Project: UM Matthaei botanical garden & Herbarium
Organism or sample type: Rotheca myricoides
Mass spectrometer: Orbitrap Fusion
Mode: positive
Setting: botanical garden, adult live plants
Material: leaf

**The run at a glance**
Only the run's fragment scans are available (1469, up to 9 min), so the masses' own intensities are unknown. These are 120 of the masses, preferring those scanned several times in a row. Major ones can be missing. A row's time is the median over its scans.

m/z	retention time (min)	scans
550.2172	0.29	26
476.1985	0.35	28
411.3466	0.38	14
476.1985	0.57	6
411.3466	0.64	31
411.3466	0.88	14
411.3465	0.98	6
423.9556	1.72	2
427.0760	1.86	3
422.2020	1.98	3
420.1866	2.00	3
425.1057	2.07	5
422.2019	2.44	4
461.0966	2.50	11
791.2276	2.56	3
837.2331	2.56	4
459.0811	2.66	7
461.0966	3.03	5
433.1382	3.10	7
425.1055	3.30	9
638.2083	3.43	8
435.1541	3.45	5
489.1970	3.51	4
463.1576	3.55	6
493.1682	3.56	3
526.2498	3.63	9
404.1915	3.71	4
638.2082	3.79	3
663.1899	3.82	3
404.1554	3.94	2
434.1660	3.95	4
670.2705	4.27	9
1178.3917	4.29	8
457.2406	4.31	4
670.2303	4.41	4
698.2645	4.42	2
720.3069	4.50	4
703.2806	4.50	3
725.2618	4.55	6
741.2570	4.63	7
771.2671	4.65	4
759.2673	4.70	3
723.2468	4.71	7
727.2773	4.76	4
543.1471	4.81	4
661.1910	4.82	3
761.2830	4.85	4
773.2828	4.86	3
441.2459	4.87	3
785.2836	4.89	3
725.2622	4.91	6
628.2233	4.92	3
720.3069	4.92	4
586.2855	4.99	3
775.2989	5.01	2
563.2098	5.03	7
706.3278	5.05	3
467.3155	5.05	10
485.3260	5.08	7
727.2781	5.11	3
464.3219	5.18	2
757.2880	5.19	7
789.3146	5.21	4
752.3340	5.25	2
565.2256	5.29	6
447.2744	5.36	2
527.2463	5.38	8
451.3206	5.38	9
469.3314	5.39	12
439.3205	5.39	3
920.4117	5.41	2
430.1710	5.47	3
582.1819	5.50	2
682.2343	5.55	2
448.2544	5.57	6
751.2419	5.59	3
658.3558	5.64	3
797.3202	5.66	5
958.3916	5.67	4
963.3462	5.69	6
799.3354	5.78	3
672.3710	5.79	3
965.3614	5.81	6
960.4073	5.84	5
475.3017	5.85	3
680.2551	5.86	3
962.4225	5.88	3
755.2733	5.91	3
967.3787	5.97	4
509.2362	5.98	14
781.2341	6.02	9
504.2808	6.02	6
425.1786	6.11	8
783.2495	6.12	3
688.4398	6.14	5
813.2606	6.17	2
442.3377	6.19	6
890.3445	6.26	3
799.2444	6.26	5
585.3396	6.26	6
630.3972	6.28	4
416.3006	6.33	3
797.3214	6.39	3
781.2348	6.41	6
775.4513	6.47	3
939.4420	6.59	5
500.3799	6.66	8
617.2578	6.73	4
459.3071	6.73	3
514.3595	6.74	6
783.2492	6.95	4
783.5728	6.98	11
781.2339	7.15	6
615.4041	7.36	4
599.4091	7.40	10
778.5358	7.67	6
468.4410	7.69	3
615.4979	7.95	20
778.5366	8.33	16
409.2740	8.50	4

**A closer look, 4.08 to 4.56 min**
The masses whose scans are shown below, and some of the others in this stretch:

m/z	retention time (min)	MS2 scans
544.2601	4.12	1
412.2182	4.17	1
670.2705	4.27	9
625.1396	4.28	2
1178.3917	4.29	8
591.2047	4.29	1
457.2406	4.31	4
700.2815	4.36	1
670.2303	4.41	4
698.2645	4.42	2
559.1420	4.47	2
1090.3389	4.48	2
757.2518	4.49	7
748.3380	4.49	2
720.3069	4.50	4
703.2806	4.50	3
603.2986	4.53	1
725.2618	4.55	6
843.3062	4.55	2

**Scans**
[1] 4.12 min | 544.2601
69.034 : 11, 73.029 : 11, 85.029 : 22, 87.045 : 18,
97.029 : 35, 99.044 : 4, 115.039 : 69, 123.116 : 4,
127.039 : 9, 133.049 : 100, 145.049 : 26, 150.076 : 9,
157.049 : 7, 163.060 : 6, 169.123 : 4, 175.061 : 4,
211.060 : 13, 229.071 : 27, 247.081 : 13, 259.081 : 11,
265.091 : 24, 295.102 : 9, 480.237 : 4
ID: Likely formula C22H38O14 ([M+NH4]+, ion C22H42NO14+). (p = 0.99).
Peak assignments:
- m/z 69.034 C4H5O+
- m/z 73.029 C3H5O2+
- m/z 85.029 C4H5O2+
- m/z 87.045 C4H7O2+
- m/z 97.029 C5H5O2+
- m/z 115.039 C5H7O3+
- m/z 123.116 C9H15+
- m/z 127.039 C6H7O3+
- m/z 133.049 C5H9O4+
- m/z 145.049 C6H9O4+
- m/z 150.076 C5H12NO4+
- m/z 157.049 C7H9O4+
- m/z 163.060 C6H11O5+
- m/z 211.060 C10H11O5+
- m/z 229.071 C10H13O6+
- m/z 247.081 C10H15O7+
- m/z 259.081 C11H15O7+
- m/z 265.091 C10H17O8+
- m/z 295.102 C11H19O9+

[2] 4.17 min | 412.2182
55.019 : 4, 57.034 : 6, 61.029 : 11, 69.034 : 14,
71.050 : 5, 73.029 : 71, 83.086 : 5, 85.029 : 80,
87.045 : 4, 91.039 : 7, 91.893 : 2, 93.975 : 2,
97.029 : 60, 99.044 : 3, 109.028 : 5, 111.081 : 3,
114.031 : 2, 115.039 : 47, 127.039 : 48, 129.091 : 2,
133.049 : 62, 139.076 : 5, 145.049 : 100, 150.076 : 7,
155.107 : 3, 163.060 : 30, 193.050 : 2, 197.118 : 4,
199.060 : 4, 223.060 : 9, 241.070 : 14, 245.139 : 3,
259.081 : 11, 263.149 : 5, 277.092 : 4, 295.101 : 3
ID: Neutral formula C17H30O10 ([M+NH4]+); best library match 3-Hexenylvicianoside, SMILES C(=CCC)CCOC1OC(COC2OCC(O)C(O)C2O)C(O)C(O)C1O. Stereochemistry is not determined.
Peak assignments:
- m/z 57.034 C3H5O+
- m/z 61.029 C2H5O2+
- m/z 69.034 C4H5O+
- m/z 71.050 C4H7O+
- m/z 73.029 C3H5O2+
- m/z 83.086 C6H11+
- m/z 85.029 C4H5O2+
- m/z 91.039 C3H7O3+
- m/z 97.029 C5H5O2+
- m/z 99.044 C5H7O2+
- m/z 109.028 C6H5O2+
- m/z 111.081 C7H11O+
- m/z 115.039 C5H7O3+
- m/z 127.039 C6H7O3+
- m/z 129.091 C7H13O2+
- m/z 133.049 C5H9O4+
- m/z 139.076 C8H11O2+
- m/z 145.049 C6H9O4+
- m/z 150.076 C5H12NO4+
- m/z 163.060 C6H11O5+
- m/z 193.050 C10H9O4+
- m/z 197.118 C11H17O3+
- m/z 199.060 C9H11O5+
- m/z 223.060 C11H11O5+
- m/z 245.139 C12H21O5+
- m/z 263.149 C12H23O6+
- m/z 295.101 C11H19O9+

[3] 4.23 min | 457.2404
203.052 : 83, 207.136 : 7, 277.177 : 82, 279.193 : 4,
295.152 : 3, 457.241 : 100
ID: Likely formula C21H38O9 ([M+Na]+, ion C21H38NaO9+). (p = 0.99).
Peak assignments:
- m/z 203.052 C6H12NaO6+
- m/z 207.136 C11H20NaO2+
- m/z 277.177 C15H26NaO3+
- m/z 279.193 C15H28NaO3+
- m/z 457.241 C21H38NaO9+ (precursor)

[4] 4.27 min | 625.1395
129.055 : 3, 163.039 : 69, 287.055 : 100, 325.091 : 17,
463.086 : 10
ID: Likely formula C27H28O17 ([M+H]+, ion C27H29O17+). (p = 0.89). Class: Flavonoids.
Peak assignments:
- m/z 163.039 C9H7O3+
- m/z 287.055 C15H11O6+
- m/z 325.091 C15H17O8+
- m/z 463.086 C21H19O12+

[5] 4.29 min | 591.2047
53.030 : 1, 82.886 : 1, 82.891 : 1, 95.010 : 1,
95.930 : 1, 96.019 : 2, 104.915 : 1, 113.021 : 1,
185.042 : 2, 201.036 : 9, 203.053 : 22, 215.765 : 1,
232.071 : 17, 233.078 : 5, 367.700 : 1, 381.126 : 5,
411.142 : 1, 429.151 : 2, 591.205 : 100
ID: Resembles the [M+Na]+ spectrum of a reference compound (COc1ccc(C(OC2OC(CO)C(O)C(O)C2O)C(CO)Oc2ccc(C=CCO)cc2OC)cc1O, m/z 561.1942); the precursor differs by +CH2O. Likely C27H36O13, observed as [M+Na]+. Treat the relationship as a lead only.
Peak assignments:
- m/z 113.021 C3H6NaO3+
- m/z 185.042 C6H10NaO5+
- m/z 201.036 C6H10NaO6+
- m/z 203.053 C6H12NaO6+
- m/z 232.071 C11H13NaO4+•
- m/z 411.142 C21H24NaO7+
- m/z 591.205 C27H36NaO13+ (precursor)

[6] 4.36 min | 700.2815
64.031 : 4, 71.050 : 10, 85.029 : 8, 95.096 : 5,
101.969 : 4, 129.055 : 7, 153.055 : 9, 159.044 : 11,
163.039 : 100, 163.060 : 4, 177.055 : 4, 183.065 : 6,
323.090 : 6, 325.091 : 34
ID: Likely formula C32H42O16 ([M+NH4]+, ion C32H46NO16+). (p = 0.98).
Peak assignments:
- m/z 71.050 C4H7O+
- m/z 85.029 C4H5O2+
- m/z 129.055 C6H9O3+
- m/z 153.055 C8H9O3+
- m/z 159.044 C10H7O2+
- m/z 163.039 C9H7O3+
- m/z 177.055 C10H9O3+
- m/z 183.065 C9H11O4+
- m/z 325.091 C15H17O8+

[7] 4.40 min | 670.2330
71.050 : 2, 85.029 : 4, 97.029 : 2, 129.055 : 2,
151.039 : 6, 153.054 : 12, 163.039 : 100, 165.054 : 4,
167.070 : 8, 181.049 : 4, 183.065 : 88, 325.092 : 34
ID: Likely formula C30H36O16 ([M+NH4]+, ion C30H40NO16+). (p = 0.92).
Peak assignments:
- m/z 151.039 C8H7O3+
- m/z 153.054 C8H9O3+
- m/z 163.039 C9H7O3+
- m/z 167.070 C9H11O3+
- m/z 181.049 C9H9O4+
- m/z 183.065 C9H11O4+
- m/z 325.092 C15H17O8+

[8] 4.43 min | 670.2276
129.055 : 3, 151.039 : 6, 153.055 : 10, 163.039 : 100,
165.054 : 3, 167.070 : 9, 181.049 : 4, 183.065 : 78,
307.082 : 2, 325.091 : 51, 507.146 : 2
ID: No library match. Formula candidates: C37H36NO11+ 0.53. If C37H36NO11+: fragment formulas: 325.091 C15H17O8+, 183.065 C9H11O4+, 167.070 C9H11O3+, 163.039 C9H7O3+, 153.055 C8H9O3+, 151.039 C8H7O3+.

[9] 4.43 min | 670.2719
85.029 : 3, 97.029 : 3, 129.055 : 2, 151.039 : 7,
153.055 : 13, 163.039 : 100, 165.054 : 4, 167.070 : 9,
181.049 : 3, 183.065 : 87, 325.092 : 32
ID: Ion formula probably C31H44NO15+. (p = 0.64).
Peak assignments:
- m/z 151.039 C8H7O3+
- m/z 153.055 C8H9O3+
- m/z 163.039 C9H7O3+
- m/z 167.070 C9H11O3+
- m/z 183.065 C9H11O4+
- m/z 325.092 C15H17O8+

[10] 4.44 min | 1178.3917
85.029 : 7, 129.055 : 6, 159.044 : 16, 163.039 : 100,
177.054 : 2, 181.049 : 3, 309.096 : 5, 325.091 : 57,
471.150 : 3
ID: Ion formula C54H68NO28+; adduct and structure open. This ion alone may not settle the call. (p = 0.90).
Peak assignments:
- m/z 85.029 C4H5O2+
- m/z 129.055 C6H9O3+
- m/z 159.044 C10H7O2+
- m/z 163.039 C9H7O3+
- m/z 309.096 C15H17O7+
- m/z 325.091 C15H17O8+

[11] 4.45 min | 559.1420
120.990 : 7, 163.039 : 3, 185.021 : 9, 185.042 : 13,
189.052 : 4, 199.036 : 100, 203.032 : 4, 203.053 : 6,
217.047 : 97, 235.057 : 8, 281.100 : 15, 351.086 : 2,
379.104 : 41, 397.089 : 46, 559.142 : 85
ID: Likely formula C25H28O13 ([M+Na]+, ion C25H28NaO13+). (p = 1.00).
Peak assignments:
- m/z 120.990 C4H2NaO3+
- m/z 185.021 C9H6NaO3+
- m/z 185.042 C6H10NaO5+
- m/z 189.052 C9H10NaO3+
- m/z 199.036 C10H8NaO3+
- m/z 203.053 C6H12NaO6+
- m/z 217.047 C10H10NaO4+
- m/z 235.057 C10H12NaO5+
- m/z 281.100 C12H18NaO6+
- m/z 379.104 C18H19O9+
- m/z 397.089 C19H18NaO8+
- m/z 559.142 C25H28NaO13+ (precursor)

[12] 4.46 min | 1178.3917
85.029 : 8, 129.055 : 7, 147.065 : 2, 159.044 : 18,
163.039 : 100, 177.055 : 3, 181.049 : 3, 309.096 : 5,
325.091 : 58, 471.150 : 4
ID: Ion formula probably C54H68NO28+. This ion alone may not settle the call. (p = 0.89).
Peak assignments:
- m/z 85.029 C4H5O2+
- m/z 129.055 C6H9O3+
- m/z 159.044 C10H7O2+
- m/z 163.039 C9H7O3+
- m/z 309.096 C15H17O7+
- m/z 325.091 C15H17O8+

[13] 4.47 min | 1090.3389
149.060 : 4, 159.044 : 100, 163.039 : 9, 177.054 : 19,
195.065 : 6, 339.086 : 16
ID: Likely formula C25H28O13 ([2M+NH4]+, ion C50H60NO26+). This ion alone may not settle the call. (p = 0.93).
Peak assignments:
- m/z 159.044 C10H7O2+
- m/z 163.039 C9H7O3+
- m/z 177.054 C10H9O3+
- m/z 195.065 C10H11O4+
- m/z 339.086 C19H15O6+

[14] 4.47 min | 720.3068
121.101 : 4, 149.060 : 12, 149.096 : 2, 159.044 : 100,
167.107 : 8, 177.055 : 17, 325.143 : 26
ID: Likely formula C32H46O17 ([M+NH4]+, ion C32H50NO17+). (p = 0.99). Class: Prenol lipids.
Peak assignments:
- m/z 121.101 C9H13+
- m/z 149.060 C9H9O2+
- m/z 159.044 C10H7O2+
- m/z 167.107 C10H15O2+
- m/z 177.055 C10H9O3+
- m/z 325.143 C20H21O4+

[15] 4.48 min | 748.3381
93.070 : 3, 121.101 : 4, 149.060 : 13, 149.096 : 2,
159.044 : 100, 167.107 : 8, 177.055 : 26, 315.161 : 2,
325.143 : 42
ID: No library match. Formula candidates: C34H54NO17+ 0.86. Top candidate: [M+NH4]+ of C34H50O17. If C34H54NO17+: peaks explained: 325.143 C20H21O4+, 177.055 C10H9O3+, 167.107 C10H15O2+, 159.044 C10H7O2+, 149.060 C9H9O2+.

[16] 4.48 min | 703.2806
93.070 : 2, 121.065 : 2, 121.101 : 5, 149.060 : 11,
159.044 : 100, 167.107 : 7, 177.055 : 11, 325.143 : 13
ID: Comes out with scan 14, and together they fit one molecule, C32H46O17, as [M+NH4]+ there and [M+H]+ here. So this ion is probably C32H47O17+.
Peak assignments:
- m/z 121.101 C9H13+
- m/z 149.060 C9H9O2+
- m/z 159.044 C10H7O2+
- m/z 167.107 C10H15O2+
- m/z 177.055 C10H9O3+
- m/z 325.143 C20H21O4+

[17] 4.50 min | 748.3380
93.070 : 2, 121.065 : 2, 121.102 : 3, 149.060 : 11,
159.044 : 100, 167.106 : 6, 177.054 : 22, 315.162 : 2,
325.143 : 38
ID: Ion formula probably C34H54NO17+. This scan alone may not settle the call. (p = 0.62).
Peak assignments:
- m/z 149.060 C9H9O2+
- m/z 159.044 C10H7O2+
- m/z 167.106 C10H15O2+
- m/z 177.054 C10H9O3+
- m/z 325.143 C20H21O4+

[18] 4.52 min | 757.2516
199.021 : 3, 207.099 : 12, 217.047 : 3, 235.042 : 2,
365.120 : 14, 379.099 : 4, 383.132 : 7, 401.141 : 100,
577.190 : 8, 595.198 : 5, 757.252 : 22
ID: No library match. Formula candidates: C32H46NaO19+ 0.45.

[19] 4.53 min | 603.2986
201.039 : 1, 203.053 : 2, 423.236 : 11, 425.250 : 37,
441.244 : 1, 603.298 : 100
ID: Likely formula C27H48O13 ([M+Na]+, ion C27H48NaO13+). (p = 0.98).
Peak assignments:
- m/z 203.053 C6H12NaO6+
- m/z 423.236 C21H36NaO7+
- m/z 425.250 C21H38NaO7+
- m/z 603.298 C27H48NaO13+ (precursor)
Structure candidates for C27H48O13 [M+Na]+, most likely first:
- C=CC(C)(CCC=C(C)CCC(OC1OC(CO)C(O)C(O)C1O)C(C)(C)O)OC1OC(CO)C(O)C(O)C1O (in silico) (13%)
- C=CC(C)(CCC=C(C)CCC(O)C(C)(C)OC1OC(CO)C(O)C(O)C1O)OC1OC(CO)C(O)C(O)C1O (in silico) (5%)
- not listed (82%)

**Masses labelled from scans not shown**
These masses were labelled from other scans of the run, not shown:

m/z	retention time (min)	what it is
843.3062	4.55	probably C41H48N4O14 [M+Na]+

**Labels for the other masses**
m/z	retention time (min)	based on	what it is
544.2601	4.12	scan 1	probably C22H38O14 [M+NH4]+
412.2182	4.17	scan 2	putatively 3-Hexenylvicianoside or an isomer, C17H30O10 [M+NH4]+
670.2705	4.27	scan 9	tentatively C31H44NO15+
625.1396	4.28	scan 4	probably C27H28O17 [M+H]+
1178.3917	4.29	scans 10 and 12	probably C54H68NO28+
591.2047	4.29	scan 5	probably C27H36O13 [M+Na]+
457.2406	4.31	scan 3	probably C21H38O9 [M+Na]+
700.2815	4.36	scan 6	probably C32H42O16 [M+NH4]+
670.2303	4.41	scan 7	probably C30H36O16 [M+NH4]+
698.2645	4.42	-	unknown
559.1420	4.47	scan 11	probably C25H28O13 [M+Na]+
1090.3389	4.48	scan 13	probably C25H28O13 [2M+NH4]+
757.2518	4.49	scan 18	unknown
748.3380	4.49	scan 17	tentatively C34H54NO17+
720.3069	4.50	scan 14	probably C32H46O17 [M+NH4]+
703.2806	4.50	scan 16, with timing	probably [M+H]+ of the molecule that gives 720.3069 (C32H46O17)
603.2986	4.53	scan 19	probably C27H48O13 [M+Na]+
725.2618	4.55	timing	probably [M+Na]+ of the molecule that gives 720.3069 (C32H46O17)

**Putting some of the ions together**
- At 4.50 min, 3 masses probably come from one molecule, C32H46O17: 720.3069 [M+NH4]+, 703.2806 [M+H]+ and 725.2618 [M+Na]+.